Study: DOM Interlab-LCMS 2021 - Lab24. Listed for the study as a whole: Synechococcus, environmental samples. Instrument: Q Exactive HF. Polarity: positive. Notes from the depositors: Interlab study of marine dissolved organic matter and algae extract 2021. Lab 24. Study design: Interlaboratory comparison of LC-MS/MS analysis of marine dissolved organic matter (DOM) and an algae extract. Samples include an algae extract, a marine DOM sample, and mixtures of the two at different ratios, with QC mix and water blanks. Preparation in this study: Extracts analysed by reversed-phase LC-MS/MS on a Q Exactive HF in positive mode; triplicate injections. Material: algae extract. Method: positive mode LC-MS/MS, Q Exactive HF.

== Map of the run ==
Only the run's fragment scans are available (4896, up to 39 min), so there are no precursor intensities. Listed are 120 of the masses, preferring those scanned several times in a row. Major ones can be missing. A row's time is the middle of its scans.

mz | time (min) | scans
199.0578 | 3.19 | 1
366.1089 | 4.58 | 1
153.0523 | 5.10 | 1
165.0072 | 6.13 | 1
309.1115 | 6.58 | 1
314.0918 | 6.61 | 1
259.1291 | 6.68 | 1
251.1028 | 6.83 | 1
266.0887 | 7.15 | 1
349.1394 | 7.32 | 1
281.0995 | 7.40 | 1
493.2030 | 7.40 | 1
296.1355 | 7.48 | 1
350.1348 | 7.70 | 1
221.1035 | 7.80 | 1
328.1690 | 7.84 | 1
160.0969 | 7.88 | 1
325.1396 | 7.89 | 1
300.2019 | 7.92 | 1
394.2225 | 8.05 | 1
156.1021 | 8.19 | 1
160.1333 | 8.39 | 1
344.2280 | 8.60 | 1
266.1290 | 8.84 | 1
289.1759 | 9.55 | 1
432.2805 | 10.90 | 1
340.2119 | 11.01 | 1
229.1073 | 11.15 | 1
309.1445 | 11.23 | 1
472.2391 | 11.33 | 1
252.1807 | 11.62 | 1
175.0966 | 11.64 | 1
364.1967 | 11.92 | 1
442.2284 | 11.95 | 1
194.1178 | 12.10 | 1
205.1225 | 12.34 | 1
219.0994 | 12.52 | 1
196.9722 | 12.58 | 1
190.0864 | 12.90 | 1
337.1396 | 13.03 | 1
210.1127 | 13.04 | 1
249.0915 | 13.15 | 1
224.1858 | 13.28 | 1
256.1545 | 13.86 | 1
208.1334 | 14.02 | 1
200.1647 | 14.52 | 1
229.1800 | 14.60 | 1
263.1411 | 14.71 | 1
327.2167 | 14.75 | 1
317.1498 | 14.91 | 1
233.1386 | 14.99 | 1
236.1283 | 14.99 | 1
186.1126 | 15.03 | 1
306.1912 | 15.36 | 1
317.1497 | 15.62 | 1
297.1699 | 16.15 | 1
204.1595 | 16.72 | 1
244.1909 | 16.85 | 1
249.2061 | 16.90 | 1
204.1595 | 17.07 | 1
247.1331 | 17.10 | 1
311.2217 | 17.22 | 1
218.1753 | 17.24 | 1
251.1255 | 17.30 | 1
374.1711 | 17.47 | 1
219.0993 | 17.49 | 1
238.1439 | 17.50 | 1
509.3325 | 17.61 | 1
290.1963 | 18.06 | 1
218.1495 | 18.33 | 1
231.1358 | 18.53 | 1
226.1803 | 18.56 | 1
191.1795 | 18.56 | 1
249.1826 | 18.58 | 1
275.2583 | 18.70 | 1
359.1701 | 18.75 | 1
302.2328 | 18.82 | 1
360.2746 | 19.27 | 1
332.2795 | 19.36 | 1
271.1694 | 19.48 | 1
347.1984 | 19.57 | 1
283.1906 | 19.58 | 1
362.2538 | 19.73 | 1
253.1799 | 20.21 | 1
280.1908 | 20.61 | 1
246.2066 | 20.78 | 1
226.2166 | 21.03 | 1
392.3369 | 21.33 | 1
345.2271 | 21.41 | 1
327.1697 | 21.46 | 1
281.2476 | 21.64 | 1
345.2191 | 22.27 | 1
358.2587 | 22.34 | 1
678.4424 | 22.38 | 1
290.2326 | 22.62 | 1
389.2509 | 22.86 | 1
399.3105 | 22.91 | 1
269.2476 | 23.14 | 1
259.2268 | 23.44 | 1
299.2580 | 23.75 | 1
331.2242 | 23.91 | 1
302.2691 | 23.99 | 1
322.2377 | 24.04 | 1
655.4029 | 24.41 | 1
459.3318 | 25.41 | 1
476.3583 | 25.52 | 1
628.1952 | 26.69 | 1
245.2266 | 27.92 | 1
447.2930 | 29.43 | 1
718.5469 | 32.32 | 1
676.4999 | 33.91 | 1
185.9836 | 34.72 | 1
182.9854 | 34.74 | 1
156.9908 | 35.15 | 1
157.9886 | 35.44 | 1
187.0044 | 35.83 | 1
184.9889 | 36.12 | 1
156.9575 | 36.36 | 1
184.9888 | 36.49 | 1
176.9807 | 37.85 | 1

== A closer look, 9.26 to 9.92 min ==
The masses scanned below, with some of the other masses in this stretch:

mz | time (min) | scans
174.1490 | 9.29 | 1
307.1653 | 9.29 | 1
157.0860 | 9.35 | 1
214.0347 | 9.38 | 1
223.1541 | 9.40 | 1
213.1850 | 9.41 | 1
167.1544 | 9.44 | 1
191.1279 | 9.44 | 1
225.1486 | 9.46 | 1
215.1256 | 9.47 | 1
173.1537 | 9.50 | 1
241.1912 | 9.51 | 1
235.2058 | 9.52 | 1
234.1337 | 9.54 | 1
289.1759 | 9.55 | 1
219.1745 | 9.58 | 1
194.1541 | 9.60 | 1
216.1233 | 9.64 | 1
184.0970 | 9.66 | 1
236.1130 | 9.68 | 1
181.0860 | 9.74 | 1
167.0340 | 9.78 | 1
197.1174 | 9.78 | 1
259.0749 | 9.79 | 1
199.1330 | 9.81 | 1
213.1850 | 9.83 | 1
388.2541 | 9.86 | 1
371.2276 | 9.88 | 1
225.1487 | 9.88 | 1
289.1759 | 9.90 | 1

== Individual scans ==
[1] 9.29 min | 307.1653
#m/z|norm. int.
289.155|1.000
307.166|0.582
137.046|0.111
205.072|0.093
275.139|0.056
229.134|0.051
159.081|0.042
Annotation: Likely formula C16H22N2O4 ([M+H]+, ion C16H23N2O4+). (p = 0.88).
Assigned peaks:
m/z 159.081 C11H11O+
m/z 229.134 C14H17N2O+ loss of C2H6O3
m/z 275.139 C15H19N2O3+ loss of CH4O
m/z 289.155 C16H21N2O3+ loss of H2O
m/z 307.166 C16H23N2O4+ precursor

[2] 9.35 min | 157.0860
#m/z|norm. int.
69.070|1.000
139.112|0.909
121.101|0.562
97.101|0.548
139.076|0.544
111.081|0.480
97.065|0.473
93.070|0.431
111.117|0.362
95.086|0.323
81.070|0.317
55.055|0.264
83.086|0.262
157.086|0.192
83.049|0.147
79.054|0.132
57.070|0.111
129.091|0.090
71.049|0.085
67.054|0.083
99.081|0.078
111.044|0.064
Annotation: Ion formula C8H13O3+; adduct and structure open. (p = 0.99).
Assigned peaks:
m/z 55.055 C4H7+
m/z 57.070 C4H9+
m/z 67.054 C5H7+ loss of C3H6O3
m/z 69.070 C5H9+ loss of C3H4O3
m/z 71.049 C4H7O+ loss of C4H6O2
m/z 79.054 C6H7+ loss of C2H6O3
m/z 81.070 C6H9+ loss of C2H4O3
m/z 83.049 C5H7O+ loss of C3H6O2
m/z 83.086 C6H11+ loss of C2H2O3
m/z 93.070 C7H9+ loss of CH2O2 + H2O
m/z 95.086 C7H11+ loss of CH2O3
m/z 97.065 C6H9O+ loss of C2H4O2
m/z 99.081 C6H11O+ loss of C2H2O2
m/z 111.044 C6H7O2+ loss of C2H6O
m/z 111.081 C7H11O+ loss of CH2O2
m/z 129.091 C7H13O2+ loss of CO
m/z 139.076 C8H11O2+ loss of H2O
m/z 157.086 C8H13O3+ precursor

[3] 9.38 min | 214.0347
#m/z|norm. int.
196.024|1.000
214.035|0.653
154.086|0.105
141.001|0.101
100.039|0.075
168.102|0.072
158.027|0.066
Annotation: Likely formula C8H7NO6 ([M+H]+, ion C8H8NO6+). (p = 0.81).
Assigned peaks:
m/z 100.039 C4H6NO2+
m/z 196.024 C8H6NO5+ loss of H2O
m/z 214.035 C8H8NO6+ precursor

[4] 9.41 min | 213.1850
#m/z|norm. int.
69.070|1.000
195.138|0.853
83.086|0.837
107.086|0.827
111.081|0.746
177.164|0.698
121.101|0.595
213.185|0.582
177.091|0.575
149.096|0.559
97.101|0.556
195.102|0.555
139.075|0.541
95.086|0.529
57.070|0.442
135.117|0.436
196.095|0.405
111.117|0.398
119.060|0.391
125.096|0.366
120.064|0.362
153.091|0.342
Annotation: Likely formula C13H24O2 ([M+H]+, ion C13H25O2+). (p = 0.81).
Assigned peaks:
m/z 57.070 C4H9+
m/z 69.070 C5H9+
m/z 83.086 C6H11+
m/z 95.086 C7H11+
m/z 97.101 C7H13+
m/z 107.086 C8H11+
m/z 111.081 C7H11O+
m/z 111.117 C8H15+
m/z 125.096 C8H13O+ loss of C5H12O
m/z 135.117 C10H15+
m/z 177.164 C13H21+ loss of 2 H2O
m/z 213.185 C13H25O2+ precursor

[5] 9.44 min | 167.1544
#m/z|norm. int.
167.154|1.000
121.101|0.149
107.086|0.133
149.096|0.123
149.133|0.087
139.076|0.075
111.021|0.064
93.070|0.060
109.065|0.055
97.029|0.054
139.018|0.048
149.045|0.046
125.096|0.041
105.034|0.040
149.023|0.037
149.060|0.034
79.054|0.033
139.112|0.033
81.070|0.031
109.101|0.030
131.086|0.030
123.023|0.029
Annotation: Tentative composition C10H19N2+. The call may need more than this one scan.

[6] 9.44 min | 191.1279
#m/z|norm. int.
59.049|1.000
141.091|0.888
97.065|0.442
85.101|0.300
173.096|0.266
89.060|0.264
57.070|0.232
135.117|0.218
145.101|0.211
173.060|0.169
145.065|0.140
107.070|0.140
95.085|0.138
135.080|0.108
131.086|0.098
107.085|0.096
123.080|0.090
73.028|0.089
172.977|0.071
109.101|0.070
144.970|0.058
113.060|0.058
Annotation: Likely formula C9H18O4 ([M+H]+, ion C9H19O4+). (p = 0.91).
Assigned peaks:
m/z 57.070 C4H9+
m/z 59.049 C3H7O+
m/z 73.028 C3H5O2+
m/z 85.101 C6H13+
m/z 89.060 C4H9O2+
m/z 95.085 C7H11+
m/z 97.065 C6H9O+
m/z 107.070 C4H11O3+ loss of C5H8O
m/z 107.085 C8H11+
m/z 109.101 C8H13+
m/z 113.060 C6H9O2+
m/z 123.080 C8H11O+
m/z 141.091 C8H13O2+
Structure candidates for C9H18O4 [M+H]+, most likely first:
2-ethyl-4-methoxy-6-methyloxane-3,5-diol, CCC1OC(C)C(O)C(OC)C1O: 0.04
methyl (5S,7S)-5,7-dihydroxyoctanoate, COC(=O)CCCC(O)CC(C)O: 0.04
2-ethyl-6-methoxy-4-methyloxane-3,5-diol, CCC1OC(OC)C(O)C(C)C1O: 0.03
not listed: 0.89

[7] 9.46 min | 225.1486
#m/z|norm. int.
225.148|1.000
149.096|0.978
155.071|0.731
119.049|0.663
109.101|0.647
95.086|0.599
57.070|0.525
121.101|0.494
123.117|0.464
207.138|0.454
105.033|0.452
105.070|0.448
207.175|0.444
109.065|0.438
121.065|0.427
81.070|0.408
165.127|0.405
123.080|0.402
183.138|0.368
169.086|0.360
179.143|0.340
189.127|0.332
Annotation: Ion formula C13H21O3+; adduct and structure open. (p = 1.00).
Assigned peaks:
m/z 57.070 C4H9+
m/z 81.070 C6H9+
m/z 95.086 C7H11+
m/z 105.033 C7H5O+
m/z 105.070 C8H9+
m/z 109.065 C7H9O+
m/z 109.101 C8H13+
m/z 119.049 C8H7O+
m/z 121.065 C8H9O+
m/z 123.080 C8H11O+
m/z 123.117 C9H15+
m/z 149.096 C10H13O+ loss of C3H8O2
m/z 155.071 C8H11O3+ loss of C5H10
m/z 165.127 C11H17O+ loss of C2H4O2
m/z 169.086 C9H13O3+ loss of C4H8
m/z 179.143 C12H19O+ loss of CH2O2
m/z 183.138 C11H19O2+ loss of C2H2O
m/z 189.127 C13H17O+ loss of 2 H2O
m/z 207.138 C13H19O2+ loss of H2O
m/z 225.148 C13H21O3+ precursor

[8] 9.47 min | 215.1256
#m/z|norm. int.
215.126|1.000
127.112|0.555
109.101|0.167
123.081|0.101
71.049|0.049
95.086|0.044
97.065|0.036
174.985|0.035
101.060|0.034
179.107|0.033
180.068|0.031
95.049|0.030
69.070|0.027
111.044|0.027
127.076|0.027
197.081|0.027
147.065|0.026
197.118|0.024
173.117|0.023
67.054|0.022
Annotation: Tentative composition C9H20NaO4+. Another ion of the same compound would help confirm this. (p = 0.72).
Assigned peaks:
m/z 67.054 C5H7+
m/z 69.070 C5H9+
m/z 71.049 C4H7O+
m/z 95.049 C6H7O+
m/z 95.086 C7H11+
m/z 97.065 C6H9O+
m/z 101.060 C5H9O2+
m/z 109.101 C8H13+
m/z 123.081 C8H11O+
m/z 127.076 C7H11O2+
m/z 127.112 C8H15O+
m/z 173.117 C9H17O3+
m/z 215.126 C9H20NaO4+ precursor

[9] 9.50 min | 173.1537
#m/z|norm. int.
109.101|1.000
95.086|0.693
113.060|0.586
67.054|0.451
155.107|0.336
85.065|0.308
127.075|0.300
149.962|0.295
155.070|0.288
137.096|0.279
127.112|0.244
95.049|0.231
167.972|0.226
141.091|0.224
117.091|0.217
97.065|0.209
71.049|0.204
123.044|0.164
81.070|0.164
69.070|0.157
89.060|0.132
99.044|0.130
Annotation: Likely formula C10H20O2 ([M+H]+, ion C10H21O2+). (p = 0.95).
Assigned peaks:
m/z 67.054 C5H7+
m/z 69.070 C5H9+
m/z 71.049 C4H7O+
m/z 81.070 C6H9+
m/z 85.065 C5H9O+ loss of C5H12O
m/z 95.086 C7H11+
m/z 109.101 C8H13+
m/z 117.091 C6H13O2+ loss of C4H8
m/z 127.112 C8H15O+ loss of C2H6O

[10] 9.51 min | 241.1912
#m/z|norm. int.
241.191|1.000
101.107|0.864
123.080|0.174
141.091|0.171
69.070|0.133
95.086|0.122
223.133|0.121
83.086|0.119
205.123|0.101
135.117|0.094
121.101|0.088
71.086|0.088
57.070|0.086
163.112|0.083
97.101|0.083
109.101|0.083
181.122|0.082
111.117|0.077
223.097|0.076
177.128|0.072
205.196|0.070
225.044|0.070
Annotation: Tentative composition C13H25N2O2+. (p = 0.65).
Assigned peaks:
m/z 57.070 C4H9+
m/z 69.070 C5H9+
m/z 71.086 C5H11+
m/z 83.086 C6H11+
m/z 95.086 C7H11+
m/z 97.101 C7H13+
m/z 101.107 C5H13N2+
m/z 109.101 C8H13+
m/z 111.117 C8H15+
m/z 123.080 C8H11O+
m/z 135.117 C10H15+
m/z 141.091 C8H13O2+
m/z 163.112 C11H15O+
m/z 177.128 C12H17O+
m/z 181.122 C11H17O2+ loss of C2H8N2
m/z 241.191 C13H25N2O2+ precursor

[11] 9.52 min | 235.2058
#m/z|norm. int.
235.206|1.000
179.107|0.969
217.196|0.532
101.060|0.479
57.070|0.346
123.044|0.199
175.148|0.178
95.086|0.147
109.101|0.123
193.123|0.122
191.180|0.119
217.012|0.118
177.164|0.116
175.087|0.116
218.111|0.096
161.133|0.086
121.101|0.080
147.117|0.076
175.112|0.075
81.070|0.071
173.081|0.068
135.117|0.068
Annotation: Tentative composition C16H27O+. The call may need more than this one scan.

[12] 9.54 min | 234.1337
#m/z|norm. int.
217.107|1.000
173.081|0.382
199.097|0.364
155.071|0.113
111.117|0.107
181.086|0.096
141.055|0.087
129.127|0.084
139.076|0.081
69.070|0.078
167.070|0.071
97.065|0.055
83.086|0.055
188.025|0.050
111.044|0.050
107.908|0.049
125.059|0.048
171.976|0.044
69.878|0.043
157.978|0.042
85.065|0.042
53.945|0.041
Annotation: Likely formula C10H16O5 ([M+NH4]+, ion C10H20NO5+). (p = 0.95).
Assigned peaks:
m/z 69.070 C5H9+
m/z 83.086 C6H11+
m/z 85.065 C5H9O+
m/z 97.065 C6H9O+
m/z 111.044 C6H7O2+
m/z 111.117 C8H15+
m/z 125.059 C7H9O2+
m/z 129.127 C8H17O+
m/z 139.076 C8H11O2+
m/z 141.055 C7H9O3+
m/z 155.071 C8H11O3+
m/z 167.070 C9H11O3+
m/z 173.081 C8H13O4+ loss of C2H7NO
m/z 181.086 C10H13O3+ loss of 2 H2O + NH3
m/z 199.097 C10H15O4+ loss of H2O + NH3
m/z 217.107 C10H17O5+ loss of NH3

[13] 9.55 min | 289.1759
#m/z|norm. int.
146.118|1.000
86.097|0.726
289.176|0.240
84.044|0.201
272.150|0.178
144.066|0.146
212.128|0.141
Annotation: Likely formula C13H24N2O5 ([M+H]+, ion C13H25N2O5+). (p = 1.00). Likely class: Carboxylic acids and derivatives.
Assigned peaks:
m/z 84.044 C4H6NO+
m/z 86.097 C5H12N+
m/z 144.066 C6H10NO3+
m/z 146.118 C7H16NO2+
m/z 212.128 C11H18NO3+ loss of C2H7NO2
m/z 272.150 C13H22NO5+ loss of NH3
m/z 289.176 C13H25N2O5+ precursor
Structure candidates for C13H24N2O5 [M+H]+, most likely first:
COC(=O)C(N)CCC(=O)NC(CC(C)C)C(=O)OC (in silico): 0.13
not listed: 0.87

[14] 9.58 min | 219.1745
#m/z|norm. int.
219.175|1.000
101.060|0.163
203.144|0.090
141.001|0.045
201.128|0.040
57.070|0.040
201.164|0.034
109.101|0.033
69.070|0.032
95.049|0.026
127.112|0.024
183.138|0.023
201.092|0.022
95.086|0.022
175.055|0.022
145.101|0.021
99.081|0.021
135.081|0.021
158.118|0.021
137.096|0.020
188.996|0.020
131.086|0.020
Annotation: Ion formula C15H23O+; adduct and structure open. (p = 0.91).
Assigned peaks:
m/z 57.070 C4H9+
m/z 69.070 C5H9+
m/z 95.049 C6H7O+
m/z 95.086 C7H11+
m/z 99.081 C6H11O+
m/z 109.101 C8H13+
m/z 127.112 C8H15O+ loss of C7H8
m/z 131.086 C10H11+ loss of C5H12O
m/z 135.081 C9H11O+ loss of C6H12
m/z 137.096 C9H13O+ loss of C6H10
m/z 145.101 C11H13+ loss of C4H10O
m/z 201.164 C15H21+ loss of H2O
m/z 203.144 C14H19O+ loss of CH4
m/z 219.175 C15H23O+ precursor

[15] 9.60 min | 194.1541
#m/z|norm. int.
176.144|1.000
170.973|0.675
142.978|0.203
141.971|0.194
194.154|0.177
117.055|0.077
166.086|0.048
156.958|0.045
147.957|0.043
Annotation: Likely formula C12H19NO ([M+H]+, ion C12H20NO+).

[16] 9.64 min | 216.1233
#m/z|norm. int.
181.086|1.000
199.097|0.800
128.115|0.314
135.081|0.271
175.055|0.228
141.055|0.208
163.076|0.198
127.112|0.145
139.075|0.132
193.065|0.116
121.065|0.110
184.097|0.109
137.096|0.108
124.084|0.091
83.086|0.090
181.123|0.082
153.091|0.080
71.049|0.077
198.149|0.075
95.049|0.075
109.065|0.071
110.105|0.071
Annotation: Likely formula C10H14O4 ([M+NH4]+, ion C10H18NO4+). (p = 0.97).
Assigned peaks:
m/z 71.049 C4H7O+
m/z 83.086 C6H11+
m/z 95.049 C6H7O+
m/z 109.065 C7H9O+
m/z 121.065 C8H9O+
m/z 127.112 C8H15O+ loss of C2H3NO3
m/z 135.081 C9H11O+
m/z 137.096 C9H13O+ loss of CH5NO3
m/z 139.075 C8H11O2+ loss of C2H7NO2
m/z 141.055 C7H9O3+ loss of C3H9NO
m/z 153.091 C9H13O2+ loss of CH5NO2
m/z 163.076 C10H11O2+ loss of 2 H2O + NH3
m/z 181.086 C10H13O3+ loss of H2O + NH3
m/z 184.097 C9H14NO3+ loss of CH4O
m/z 199.097 C10H15O4+ loss of NH3
Structure candidates for C10H14O4 [M+NH4]+, most likely first:
1-(2-methyl-5-oxooxolan-2-yl)pentane-1,4-dione, CC(=O)CCC(=O)C1(C)CCC(=O)O1: 0.18
not listed: 0.82

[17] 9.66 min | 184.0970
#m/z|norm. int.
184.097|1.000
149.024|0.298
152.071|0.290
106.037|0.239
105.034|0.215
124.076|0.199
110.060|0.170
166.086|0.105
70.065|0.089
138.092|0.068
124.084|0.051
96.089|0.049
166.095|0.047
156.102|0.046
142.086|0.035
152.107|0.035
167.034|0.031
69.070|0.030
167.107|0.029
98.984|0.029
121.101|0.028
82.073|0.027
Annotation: Likely formula C9H13NO3 ([M+H]+, ion C9H14NO3+). (p = 0.91).
Assigned peaks:
m/z 69.070 C5H9+
m/z 70.065 C4H8N+
m/z 105.034 C7H5O+
m/z 110.060 C6H8NO+ loss of C3H6O2
m/z 124.076 C7H10NO+ loss of C2H4O2
m/z 138.092 C8H12NO+ loss of CH2O2
m/z 142.086 C7H12NO2+ loss of C2H2O
m/z 152.071 C8H10NO2+ loss of CH4O
m/z 156.102 C8H14NO2+ loss of CO
m/z 166.086 C9H12NO2+ loss of H2O
m/z 184.097 C9H14NO3+ precursor

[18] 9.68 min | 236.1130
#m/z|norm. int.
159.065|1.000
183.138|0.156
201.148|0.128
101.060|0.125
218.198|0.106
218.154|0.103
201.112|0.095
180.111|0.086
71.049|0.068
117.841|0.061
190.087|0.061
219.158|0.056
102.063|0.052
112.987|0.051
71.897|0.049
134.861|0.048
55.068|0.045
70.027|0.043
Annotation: Tentatively triacetin, CC(=O)OCC(COC(C)=O)OC(C)=O or a related isomer (C9H14O6, [M+NH4]+). (p = 0.62).
Assigned peaks:
m/z 71.049 C4H7O+
m/z 101.060 C5H9O2+
m/z 112.987 C4HO4+
m/z 159.065 C7H11O4+ loss of C2H7NO2
Structure candidates for C9H14O6 [M+NH4]+, most likely first:
triacetin, CC(=O)OCC(COC(C)=O)OC(C)=O: 0.32
1,1-diacetyloxypropan-2-yl acetate, CC(=O)OC(C)C(OC(C)=O)OC(C)=O: 0.19
not listed: 0.49

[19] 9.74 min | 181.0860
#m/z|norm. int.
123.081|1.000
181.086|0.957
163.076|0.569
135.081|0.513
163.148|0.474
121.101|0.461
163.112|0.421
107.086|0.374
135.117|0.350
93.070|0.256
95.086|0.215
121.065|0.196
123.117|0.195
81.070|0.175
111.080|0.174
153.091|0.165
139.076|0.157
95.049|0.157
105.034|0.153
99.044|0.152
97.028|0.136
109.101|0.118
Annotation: Ion formula C10H13O3+; adduct and structure open. (p = 1.00).
Assigned peaks:
m/z 81.070 C6H9+
m/z 93.070 C7H9+ loss of C3H4O3
m/z 95.049 C6H7O+ loss of C4H6O2
m/z 95.086 C7H11+ loss of C3H2O3
m/z 97.028 C5H5O2+ loss of C5H8O
m/z 99.044 C5H7O2+ loss of C5H6O
m/z 105.034 C7H5O+ loss of C3H8O2
m/z 107.086 C8H11+ loss of C2H2O3
m/z 109.101 C8H13+ loss of C2O3
m/z 111.080 C7H11O+ loss of C3H2O2
m/z 121.065 C8H9O+ loss of C2H4O2
m/z 123.081 C8H11O+ loss of C2H2O2
m/z 135.081 C9H11O+ loss of CH2O2
m/z 139.076 C8H11O2+ loss of C2H2O
m/z 153.091 C9H13O2+ loss of CO
m/z 163.076 C10H11O2+ loss of H2O
m/z 181.086 C10H13O3+ precursor

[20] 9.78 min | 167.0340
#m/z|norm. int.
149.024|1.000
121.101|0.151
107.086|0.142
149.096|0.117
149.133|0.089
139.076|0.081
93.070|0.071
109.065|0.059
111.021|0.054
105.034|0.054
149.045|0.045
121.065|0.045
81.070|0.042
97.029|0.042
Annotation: Likely formula C8H6O4 ([M+H]+, ion C8H7O4+). (p = 0.97).
Assigned peaks:
m/z 97.029 C5H5O2+ loss of C3H2O2
m/z 105.034 C7H5O+ loss of CH2O3
m/z 149.024 C8H5O3+ loss of H2O

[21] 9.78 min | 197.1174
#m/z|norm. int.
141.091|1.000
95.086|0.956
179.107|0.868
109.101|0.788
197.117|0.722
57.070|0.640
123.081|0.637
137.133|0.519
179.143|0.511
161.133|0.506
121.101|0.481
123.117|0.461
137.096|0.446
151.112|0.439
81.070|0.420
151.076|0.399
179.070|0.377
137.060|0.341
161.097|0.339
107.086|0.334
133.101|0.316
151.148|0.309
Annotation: Likely formula C11H16O3 ([M+H]+, ion C11H17O3+). (p = 0.82).
Assigned peaks:
m/z 57.070 C4H9+
m/z 81.070 C6H9+
m/z 95.086 C7H11+
m/z 107.086 C8H11+ loss of C3H6O3
m/z 109.101 C8H13+ loss of C3H4O3
m/z 123.081 C8H11O+ loss of C3H6O2
m/z 123.117 C9H15+ loss of C2H2O3
m/z 133.101 C10H13+ loss of CH2O2 + H2O
m/z 137.060 C8H9O2+ loss of C3H8O
m/z 137.096 C9H13O+ loss of C2H4O2
m/z 141.091 C8H13O2+ loss of C3H4O
m/z 151.076 C9H11O2+ loss of C2H6O
m/z 151.112 C10H15O+ loss of CH2O2
m/z 161.097 C11H13O+ loss of 2 H2O
m/z 179.107 C11H15O2+ loss of H2O
m/z 197.117 C11H17O3+ precursor

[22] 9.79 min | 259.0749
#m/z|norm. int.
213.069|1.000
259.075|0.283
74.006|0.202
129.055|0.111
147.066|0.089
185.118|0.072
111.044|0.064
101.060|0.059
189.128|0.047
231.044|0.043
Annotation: Tentative composition C10H15N2O4S+. (p = 0.64).
Assigned peaks:
m/z 74.006 C2H4NS+
m/z 101.060 C5H9O2+
m/z 111.044 C6H7O2+
m/z 129.055 C6H9O3+
m/z 147.066 C6H11O4+
m/z 213.069 C9H13N2O2S+ loss of CH2O2
m/z 231.044 C8H11N2O4S+ loss of C2H4
m/z 259.075 C10H15N2O4S+ precursor

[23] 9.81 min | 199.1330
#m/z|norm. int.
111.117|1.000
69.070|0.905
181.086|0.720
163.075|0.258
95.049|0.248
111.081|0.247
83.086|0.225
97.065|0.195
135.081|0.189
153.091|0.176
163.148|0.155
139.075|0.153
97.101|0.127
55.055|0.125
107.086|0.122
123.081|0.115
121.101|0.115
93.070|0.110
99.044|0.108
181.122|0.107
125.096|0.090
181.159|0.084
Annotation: Ion formula C11H19O3+; adduct and structure open. (p = 0.99).
Assigned peaks:
m/z 55.055 C4H7+
m/z 69.070 C5H9+
m/z 83.086 C6H11+
m/z 93.070 C7H9+
m/z 95.049 C6H7O+
m/z 97.065 C6H9O+
m/z 97.101 C7H13+
m/z 99.044 C5H7O2+
m/z 107.086 C8H11+ loss of C3H8O3
m/z 111.081 C7H11O+ loss of C4H8O2
m/z 111.117 C8H15+ loss of C3H4O3
m/z 123.081 C8H11O+ loss of C3H8O2
m/z 125.096 C8H13O+ loss of C3H6O2
m/z 135.081 C9H11O+
m/z 139.075 C8H11O2+ loss of C3H8O
m/z 153.091 C9H13O2+ loss of C2H6O
m/z 181.122 C11H17O2+ loss of H2O

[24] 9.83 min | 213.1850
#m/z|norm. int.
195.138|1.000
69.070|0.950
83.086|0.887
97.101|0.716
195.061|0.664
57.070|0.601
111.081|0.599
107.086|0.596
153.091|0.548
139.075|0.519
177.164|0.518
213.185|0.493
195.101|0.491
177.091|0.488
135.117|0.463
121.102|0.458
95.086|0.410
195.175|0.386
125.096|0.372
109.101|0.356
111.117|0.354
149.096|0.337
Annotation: Likely formula C13H24O2 ([M+H]+, ion C13H25O2+). (p = 0.81).
Assigned peaks:
m/z 57.070 C4H9+
m/z 69.070 C5H9+
m/z 83.086 C6H11+
m/z 95.086 C7H11+
m/z 97.101 C7H13+
m/z 107.086 C8H11+
m/z 109.101 C8H13+
m/z 111.081 C7H11O+
m/z 111.117 C8H15+
m/z 125.096 C8H13O+ loss of C5H12O
m/z 135.117 C10H15+
m/z 177.164 C13H21+ loss of 2 H2O
m/z 195.175 C13H23O+ loss of H2O
m/z 213.185 C13H25O2+ precursor

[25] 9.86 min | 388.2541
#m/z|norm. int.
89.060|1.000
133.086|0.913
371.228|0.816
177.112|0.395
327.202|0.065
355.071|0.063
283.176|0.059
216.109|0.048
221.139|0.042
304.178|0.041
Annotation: C16H34O9, seen as [M+NH4]+; assigned to Octaethylene glycol, OCCOCCOCCOCCOCCOCCOCCOCCO. (p = 0.91). Likely class: Organooxygen compounds.
Assigned peaks:
m/z 89.060 C4H9O2+ (piece *CCOCCO)
m/z 133.086 C6H13O3+ (piece *CCOCCOCCO)
m/z 177.112 C8H17O4+ (piece *CCOCCOCCOCCO)
m/z 283.176 C12H27O7+ (piece *OCCOCCOCCOCCOCCOCCO)
m/z 327.202 C14H31O8+ (piece *OCCOCCOCCOCCOCCOCCOCCO)
m/z 371.228 C16H35O9+ loss of NH3
Structure candidates for C16H34O9 [M+NH4]+, most likely first:
Octaethylene glycol, OCCOCCOCCOCCOCCOCCOCCOCCO: 0.91
not listed: 0.09

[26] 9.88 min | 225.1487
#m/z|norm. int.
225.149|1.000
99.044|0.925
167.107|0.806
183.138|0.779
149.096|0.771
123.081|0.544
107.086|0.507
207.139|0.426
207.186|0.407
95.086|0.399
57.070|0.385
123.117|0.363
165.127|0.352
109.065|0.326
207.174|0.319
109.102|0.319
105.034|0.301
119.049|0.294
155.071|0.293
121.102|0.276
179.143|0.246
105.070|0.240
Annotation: Ion formula C13H21O3+; adduct and structure open. (p = 1.00).
Assigned peaks:
m/z 57.070 C4H9+
m/z 95.086 C7H11+
m/z 99.044 C5H7O2+
m/z 105.034 C7H5O+
m/z 105.070 C8H9+
m/z 107.086 C8H11+
m/z 109.065 C7H9O+
m/z 109.102 C8H13+
m/z 119.049 C8H7O+
m/z 123.081 C8H11O+
m/z 123.117 C9H15+
m/z 149.096 C10H13O+ loss of C3H8O2
m/z 155.071 C8H11O3+ loss of C5H10
m/z 165.127 C11H17O+ loss of C2H4O2
m/z 167.107 C10H15O2+ loss of C3H6O
m/z 179.143 C12H19O+ loss of CH2O2
m/z 183.138 C11H19O2+ loss of C2H2O
m/z 207.139 C13H19O2+ loss of H2O
m/z 225.149 C13H21O3+ precursor

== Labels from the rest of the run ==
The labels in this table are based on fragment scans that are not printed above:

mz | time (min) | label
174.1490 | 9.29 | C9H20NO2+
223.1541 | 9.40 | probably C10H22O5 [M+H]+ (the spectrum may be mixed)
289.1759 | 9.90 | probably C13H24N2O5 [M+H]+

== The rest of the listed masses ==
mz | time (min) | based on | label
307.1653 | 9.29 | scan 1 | probably C16H22N2O4 [M+H]+
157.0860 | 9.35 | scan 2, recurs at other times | C8H13O3+ (perhaps background, or a peak's tail)
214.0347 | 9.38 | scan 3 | probably C8H7NO6 [M+H]+
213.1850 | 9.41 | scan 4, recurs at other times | probably C13H24O2 [M+H]+ (perhaps background, or a peak's tail)
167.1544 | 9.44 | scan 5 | tentatively C10H19N2+
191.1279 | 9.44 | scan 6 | probably C9H18O4 [M+H]+
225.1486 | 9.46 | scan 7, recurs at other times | C13H21O3+ (perhaps background, or a peak's tail)
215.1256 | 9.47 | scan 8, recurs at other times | tentatively C9H20NaO4+ (perhaps background, or a peak's tail)
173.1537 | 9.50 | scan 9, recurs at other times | probably C10H20O2 [M+H]+ (perhaps background, or a peak's tail)
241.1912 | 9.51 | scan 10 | tentatively C13H25N2O2+
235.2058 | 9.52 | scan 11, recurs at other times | tentatively C16H27O+ (perhaps background, or a peak's tail)
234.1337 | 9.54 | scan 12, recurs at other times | probably C10H16O5 [M+NH4]+ (perhaps background, or a peak's tail)
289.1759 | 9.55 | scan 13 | probably C13H24N2O5 [M+H]+
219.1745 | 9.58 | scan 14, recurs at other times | C15H23O+ (perhaps background, or a peak's tail)
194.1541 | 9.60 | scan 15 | probably C12H19NO [M+H]+
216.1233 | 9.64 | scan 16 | probably C10H14O4 [M+NH4]+
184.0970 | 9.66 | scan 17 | probably C9H13NO3 [M+H]+
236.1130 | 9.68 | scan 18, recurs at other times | tentatively triacetin or an isomer, C9H14O6 [M+NH4]+ (perhaps background, or a peak's tail)
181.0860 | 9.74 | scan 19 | C10H13O3+
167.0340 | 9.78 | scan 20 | probably C8H6O4 [M+H]+
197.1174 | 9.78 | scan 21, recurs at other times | probably C11H16O3 [M+H]+ (perhaps background, or a peak's tail)
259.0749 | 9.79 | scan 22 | tentatively C10H15N2O4S+
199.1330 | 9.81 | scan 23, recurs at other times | C11H19O3+ (perhaps background, or a peak's tail)
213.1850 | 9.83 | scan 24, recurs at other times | probably C13H24O2 [M+H]+ (perhaps background, or a peak's tail)
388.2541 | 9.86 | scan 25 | Octaethylene glycol, C16H34O9 [M+NH4]+, usually a lab contaminant
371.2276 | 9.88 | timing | probably [M+H]+ of the molecule that gives 388.2541 (Octaethylene glycol), usually a lab contaminant
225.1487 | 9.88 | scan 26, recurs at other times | C13H21O3+ (perhaps background, or a peak's tail)

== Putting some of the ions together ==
- At 9.86 min, 2 masses probably come from one molecule, Octaethylene glycol (C16H34O9), usually a lab contaminant: 388.2541 [M+NH4]+ and 371.2276 [M+H]+.